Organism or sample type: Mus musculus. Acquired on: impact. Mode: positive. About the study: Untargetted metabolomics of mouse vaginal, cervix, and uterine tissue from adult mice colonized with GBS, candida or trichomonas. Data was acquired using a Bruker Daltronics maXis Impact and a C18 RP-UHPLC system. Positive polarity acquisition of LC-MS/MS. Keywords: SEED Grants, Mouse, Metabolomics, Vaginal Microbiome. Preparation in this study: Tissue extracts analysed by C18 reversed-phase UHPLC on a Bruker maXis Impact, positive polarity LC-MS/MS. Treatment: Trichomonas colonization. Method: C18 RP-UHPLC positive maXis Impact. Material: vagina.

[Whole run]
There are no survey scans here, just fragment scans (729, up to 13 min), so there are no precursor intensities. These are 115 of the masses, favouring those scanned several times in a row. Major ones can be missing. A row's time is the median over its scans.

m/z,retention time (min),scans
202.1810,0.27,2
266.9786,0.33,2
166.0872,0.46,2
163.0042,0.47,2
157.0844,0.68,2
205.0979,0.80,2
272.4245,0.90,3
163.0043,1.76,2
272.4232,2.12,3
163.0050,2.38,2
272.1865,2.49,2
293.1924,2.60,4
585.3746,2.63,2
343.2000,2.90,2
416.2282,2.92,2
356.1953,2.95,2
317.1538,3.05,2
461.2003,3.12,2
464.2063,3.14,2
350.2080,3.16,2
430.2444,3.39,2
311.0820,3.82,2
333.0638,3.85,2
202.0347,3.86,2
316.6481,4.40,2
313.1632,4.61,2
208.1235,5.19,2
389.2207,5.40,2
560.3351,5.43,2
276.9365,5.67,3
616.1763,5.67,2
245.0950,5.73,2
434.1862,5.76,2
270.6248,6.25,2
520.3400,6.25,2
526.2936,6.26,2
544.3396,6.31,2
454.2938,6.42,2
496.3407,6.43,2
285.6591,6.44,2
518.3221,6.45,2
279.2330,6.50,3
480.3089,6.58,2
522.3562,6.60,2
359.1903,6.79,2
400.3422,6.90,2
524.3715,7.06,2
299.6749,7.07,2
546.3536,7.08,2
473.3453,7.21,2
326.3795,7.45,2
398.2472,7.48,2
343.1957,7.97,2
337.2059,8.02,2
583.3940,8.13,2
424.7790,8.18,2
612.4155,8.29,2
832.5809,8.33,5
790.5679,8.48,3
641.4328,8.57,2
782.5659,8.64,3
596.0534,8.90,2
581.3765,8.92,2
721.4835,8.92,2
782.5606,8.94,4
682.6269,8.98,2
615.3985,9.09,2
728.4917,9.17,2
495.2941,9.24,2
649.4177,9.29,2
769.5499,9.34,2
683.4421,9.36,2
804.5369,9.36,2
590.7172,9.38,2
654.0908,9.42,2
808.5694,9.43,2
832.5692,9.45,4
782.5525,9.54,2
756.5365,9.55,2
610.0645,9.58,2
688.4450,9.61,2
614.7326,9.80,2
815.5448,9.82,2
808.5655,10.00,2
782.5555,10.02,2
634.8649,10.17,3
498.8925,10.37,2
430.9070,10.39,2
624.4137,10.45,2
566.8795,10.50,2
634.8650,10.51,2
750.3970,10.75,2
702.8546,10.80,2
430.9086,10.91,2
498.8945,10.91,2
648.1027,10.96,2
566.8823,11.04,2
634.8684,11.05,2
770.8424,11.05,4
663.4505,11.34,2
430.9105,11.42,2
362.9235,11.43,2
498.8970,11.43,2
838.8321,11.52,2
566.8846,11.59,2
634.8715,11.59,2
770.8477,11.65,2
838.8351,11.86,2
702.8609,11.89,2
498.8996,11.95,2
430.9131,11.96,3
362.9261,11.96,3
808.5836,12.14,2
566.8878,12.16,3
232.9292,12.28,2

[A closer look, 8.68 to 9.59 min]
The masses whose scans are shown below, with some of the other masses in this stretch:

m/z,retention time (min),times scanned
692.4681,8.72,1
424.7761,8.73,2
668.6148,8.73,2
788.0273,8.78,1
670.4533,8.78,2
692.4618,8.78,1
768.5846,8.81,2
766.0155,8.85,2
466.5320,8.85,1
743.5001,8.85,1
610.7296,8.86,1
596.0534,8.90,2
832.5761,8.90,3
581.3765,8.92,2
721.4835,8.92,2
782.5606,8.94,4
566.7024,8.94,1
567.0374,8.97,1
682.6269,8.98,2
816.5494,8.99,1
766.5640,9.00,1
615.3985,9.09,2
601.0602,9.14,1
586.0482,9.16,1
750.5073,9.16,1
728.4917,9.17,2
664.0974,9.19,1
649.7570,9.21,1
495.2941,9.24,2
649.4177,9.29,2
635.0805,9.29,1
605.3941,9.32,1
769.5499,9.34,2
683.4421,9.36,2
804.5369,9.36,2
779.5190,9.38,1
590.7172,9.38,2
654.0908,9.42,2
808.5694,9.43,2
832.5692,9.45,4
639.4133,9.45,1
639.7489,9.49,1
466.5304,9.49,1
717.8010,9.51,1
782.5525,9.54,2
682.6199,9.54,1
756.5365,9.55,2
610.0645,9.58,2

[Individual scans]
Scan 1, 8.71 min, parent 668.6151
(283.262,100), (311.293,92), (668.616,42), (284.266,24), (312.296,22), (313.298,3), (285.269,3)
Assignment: Tentative composition C41H82NO5+.
Assigned peaks: 283.262 C18H35O2+; 311.293 C20H39O2+; 668.616 precursor

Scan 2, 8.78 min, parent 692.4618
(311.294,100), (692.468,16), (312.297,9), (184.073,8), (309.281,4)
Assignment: Tentative composition C39H67NO7P+. A better scan would help confirm this.
Assigned peaks: 184.073 C5H15NO4P+; 311.294 C20H39O2+; 692.468 precursor

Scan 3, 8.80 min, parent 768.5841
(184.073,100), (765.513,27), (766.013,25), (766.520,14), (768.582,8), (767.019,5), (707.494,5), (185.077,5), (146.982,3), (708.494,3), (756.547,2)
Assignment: Tentative composition C44H81NO7P+. The selected precursor is its M+2 isotope peak.

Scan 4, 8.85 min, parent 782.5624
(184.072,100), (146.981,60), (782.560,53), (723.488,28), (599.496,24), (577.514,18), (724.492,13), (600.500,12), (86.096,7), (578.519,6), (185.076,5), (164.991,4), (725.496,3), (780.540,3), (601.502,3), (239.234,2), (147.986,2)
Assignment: Mass differences fit C3H9N to 723.488. By mass alone: 86.096 C5H12N+. Formula: undetermined. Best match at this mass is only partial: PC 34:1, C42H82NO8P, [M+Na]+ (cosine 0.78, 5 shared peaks).

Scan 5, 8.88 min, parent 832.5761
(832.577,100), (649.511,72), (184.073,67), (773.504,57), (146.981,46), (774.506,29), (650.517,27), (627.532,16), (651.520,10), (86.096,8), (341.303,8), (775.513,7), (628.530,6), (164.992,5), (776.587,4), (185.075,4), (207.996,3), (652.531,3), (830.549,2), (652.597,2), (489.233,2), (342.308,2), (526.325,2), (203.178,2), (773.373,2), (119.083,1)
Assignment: Mass differences fit C3H9N to 773.504. By mass alone: 86.096 C5H12N+. Formula: undetermined. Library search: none.

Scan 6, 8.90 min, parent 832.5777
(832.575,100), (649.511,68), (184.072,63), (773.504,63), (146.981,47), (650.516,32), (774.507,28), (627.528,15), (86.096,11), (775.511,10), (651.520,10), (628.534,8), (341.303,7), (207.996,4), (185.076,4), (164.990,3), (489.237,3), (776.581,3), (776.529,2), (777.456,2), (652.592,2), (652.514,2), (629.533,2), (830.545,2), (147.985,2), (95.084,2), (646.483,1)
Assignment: Mass differences fit C3H9N to 773.504. By mass alone: 86.096 C5H12N+. Formula: undetermined. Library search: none.

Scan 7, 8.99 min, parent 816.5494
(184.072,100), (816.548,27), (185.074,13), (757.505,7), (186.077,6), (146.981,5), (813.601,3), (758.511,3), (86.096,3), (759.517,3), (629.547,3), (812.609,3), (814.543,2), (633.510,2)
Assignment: Tentative composition C47H79NO8P+. A better scan would help confirm this.

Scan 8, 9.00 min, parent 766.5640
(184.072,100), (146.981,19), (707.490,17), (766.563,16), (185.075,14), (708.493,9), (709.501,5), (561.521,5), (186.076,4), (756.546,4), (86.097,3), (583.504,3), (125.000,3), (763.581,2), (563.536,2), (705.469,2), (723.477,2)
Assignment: Tentative composition C40H81NO10P+.

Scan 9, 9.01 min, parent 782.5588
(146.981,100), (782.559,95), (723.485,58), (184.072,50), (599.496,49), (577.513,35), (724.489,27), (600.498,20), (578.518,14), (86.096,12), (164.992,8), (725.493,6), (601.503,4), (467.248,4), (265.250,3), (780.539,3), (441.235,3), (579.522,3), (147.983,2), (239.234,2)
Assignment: Mass differences fit C3H9N to 723.485. By mass alone: 86.096 C5H12N+. Formula: undetermined. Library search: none.

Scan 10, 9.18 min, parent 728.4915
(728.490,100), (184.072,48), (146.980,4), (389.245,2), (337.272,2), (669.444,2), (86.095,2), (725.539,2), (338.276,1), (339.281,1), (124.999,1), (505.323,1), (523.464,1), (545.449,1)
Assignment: Tentative composition C39H71NO9P+. A better scan would help confirm this.

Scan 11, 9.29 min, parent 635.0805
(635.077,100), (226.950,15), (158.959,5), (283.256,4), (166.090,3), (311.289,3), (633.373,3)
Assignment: Reads as inorganic or metal-containing ion. A better scan would help confirm this.

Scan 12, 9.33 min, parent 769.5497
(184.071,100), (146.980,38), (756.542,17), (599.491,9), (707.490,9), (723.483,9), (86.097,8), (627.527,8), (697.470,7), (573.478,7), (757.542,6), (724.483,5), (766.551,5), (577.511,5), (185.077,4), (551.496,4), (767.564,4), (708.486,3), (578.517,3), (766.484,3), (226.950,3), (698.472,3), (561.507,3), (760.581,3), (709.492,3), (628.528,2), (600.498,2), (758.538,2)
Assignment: Tentative composition C40H79N2NaO8P+. This ion alone may not settle the call.
Assigned peaks: 86.097 C5H12N+

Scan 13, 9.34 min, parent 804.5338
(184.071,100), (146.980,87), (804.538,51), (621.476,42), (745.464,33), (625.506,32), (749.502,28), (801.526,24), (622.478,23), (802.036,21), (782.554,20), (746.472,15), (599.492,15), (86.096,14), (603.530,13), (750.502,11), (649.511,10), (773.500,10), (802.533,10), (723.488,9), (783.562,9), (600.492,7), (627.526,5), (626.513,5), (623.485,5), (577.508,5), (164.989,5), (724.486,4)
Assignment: Mass differences fit 3 H2O to 750.502, C3H9N to 745.464. Formula: undetermined. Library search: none.

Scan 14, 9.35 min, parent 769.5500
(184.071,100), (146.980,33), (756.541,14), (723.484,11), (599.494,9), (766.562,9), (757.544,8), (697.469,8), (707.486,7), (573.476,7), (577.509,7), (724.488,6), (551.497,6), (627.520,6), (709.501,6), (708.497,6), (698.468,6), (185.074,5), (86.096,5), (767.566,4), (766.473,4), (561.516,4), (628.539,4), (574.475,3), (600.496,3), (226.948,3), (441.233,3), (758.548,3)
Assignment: Tentative composition C42H78N2O8P+. This ion alone may not settle the call.

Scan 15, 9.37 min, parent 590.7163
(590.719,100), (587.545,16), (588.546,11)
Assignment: Reads as inorganic or metal-containing ion. A better scan would help confirm this.

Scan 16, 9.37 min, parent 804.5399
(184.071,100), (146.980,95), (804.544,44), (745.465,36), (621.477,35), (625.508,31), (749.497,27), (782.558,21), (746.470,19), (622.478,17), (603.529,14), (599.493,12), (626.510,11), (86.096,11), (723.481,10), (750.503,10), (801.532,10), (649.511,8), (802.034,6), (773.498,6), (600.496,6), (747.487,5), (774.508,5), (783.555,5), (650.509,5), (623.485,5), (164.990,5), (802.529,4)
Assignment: Mass differences fit C3H9N to 745.465. By mass alone: 86.096 C5H12N+. Formula: undetermined. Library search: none.

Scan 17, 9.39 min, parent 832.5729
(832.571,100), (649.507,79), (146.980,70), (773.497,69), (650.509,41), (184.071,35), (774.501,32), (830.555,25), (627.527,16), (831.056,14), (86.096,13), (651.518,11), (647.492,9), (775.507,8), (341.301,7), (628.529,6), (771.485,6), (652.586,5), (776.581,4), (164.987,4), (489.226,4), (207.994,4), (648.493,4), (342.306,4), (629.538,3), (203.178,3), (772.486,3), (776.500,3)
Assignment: Tentative composition C46H82NNaO8P+. The selected precursor is its M+2 isotope peak.

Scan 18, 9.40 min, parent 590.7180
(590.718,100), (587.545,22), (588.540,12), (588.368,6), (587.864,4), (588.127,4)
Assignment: Reads as inorganic or metal-containing ion.

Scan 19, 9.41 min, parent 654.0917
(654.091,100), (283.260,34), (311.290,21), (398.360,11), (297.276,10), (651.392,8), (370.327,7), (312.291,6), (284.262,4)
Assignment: Reads as inorganic or metal-containing ion. A better scan would help confirm this.

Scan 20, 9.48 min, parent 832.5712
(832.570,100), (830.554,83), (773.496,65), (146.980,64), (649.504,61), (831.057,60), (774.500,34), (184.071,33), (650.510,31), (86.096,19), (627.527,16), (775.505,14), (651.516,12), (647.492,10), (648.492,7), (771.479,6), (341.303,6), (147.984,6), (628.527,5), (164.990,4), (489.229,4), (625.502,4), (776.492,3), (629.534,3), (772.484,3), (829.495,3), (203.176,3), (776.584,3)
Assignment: Tentative composition C46H82NNaO8P+. The selected precursor is its M+2 isotope peak.

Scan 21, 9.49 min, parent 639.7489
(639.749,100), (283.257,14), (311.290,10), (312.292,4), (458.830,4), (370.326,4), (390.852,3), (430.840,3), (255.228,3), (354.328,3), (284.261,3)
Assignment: Reads as inorganic or metal-containing ion. A better scan would help confirm this.

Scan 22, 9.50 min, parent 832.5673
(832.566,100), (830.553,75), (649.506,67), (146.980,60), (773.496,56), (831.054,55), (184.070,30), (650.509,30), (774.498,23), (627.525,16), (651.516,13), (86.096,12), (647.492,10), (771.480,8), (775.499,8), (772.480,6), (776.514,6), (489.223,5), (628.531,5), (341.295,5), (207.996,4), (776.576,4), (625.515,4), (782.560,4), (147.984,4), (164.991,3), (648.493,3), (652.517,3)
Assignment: Mass differences fit C3H9N to 773.496. By mass alone: 86.096 C5H12N+. Formula: undetermined. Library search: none.

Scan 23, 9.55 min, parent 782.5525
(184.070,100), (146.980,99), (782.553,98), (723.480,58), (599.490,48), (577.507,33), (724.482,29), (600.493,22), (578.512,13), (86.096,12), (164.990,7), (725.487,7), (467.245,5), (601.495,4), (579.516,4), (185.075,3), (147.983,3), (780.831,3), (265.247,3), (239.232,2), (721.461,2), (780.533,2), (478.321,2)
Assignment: Mass differences fit C3H9N to 723.480. By mass alone: 86.096 C5H12N+. Formula: undetermined. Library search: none.

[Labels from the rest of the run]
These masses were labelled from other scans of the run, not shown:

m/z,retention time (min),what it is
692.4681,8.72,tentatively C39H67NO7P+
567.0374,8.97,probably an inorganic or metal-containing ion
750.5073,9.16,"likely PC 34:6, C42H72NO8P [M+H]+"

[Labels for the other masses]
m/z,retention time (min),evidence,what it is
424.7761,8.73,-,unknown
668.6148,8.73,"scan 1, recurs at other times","tentatively C41H82NO5+ (perhaps background, or a peak's tail)"
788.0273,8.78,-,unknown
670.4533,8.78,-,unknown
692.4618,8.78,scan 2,tentatively C39H67NO7P+
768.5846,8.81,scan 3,perhaps an isotope peak of C44H81NO7P+
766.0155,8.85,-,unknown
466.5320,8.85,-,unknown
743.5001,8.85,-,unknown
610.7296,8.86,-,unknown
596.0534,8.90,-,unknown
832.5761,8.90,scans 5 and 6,unknown
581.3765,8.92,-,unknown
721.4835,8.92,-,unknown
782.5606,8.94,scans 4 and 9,unknown
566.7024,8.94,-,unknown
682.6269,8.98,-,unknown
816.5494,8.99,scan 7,tentatively C47H79NO8P+
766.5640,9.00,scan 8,tentatively C40H81NO10P+
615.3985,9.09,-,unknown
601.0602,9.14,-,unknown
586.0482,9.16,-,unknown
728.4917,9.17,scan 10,tentatively C39H71NO9P+
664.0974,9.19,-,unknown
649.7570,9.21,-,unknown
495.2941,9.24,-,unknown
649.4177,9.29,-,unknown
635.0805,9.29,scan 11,probably an inorganic or metal-containing ion
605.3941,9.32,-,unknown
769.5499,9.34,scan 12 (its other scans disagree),tentatively C40H79N2NaO8P+
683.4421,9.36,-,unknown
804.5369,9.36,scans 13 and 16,unknown
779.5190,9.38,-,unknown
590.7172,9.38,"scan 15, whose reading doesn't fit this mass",unknown
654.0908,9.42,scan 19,"probably an inorganic or metal-containing ion, in a PEG-type series, so probably a contaminant"
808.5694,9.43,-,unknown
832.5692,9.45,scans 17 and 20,perhaps an isotope peak of C46H82NNaO8P+
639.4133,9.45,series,"probably an ethoxylated polymer, one of a series with steps of C2H4O"
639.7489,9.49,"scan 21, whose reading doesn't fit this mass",unknown
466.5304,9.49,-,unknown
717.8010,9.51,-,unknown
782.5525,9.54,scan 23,unknown
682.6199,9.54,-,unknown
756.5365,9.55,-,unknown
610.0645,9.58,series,"probably an ethoxylated polymer, one of a series with steps of C2H4O"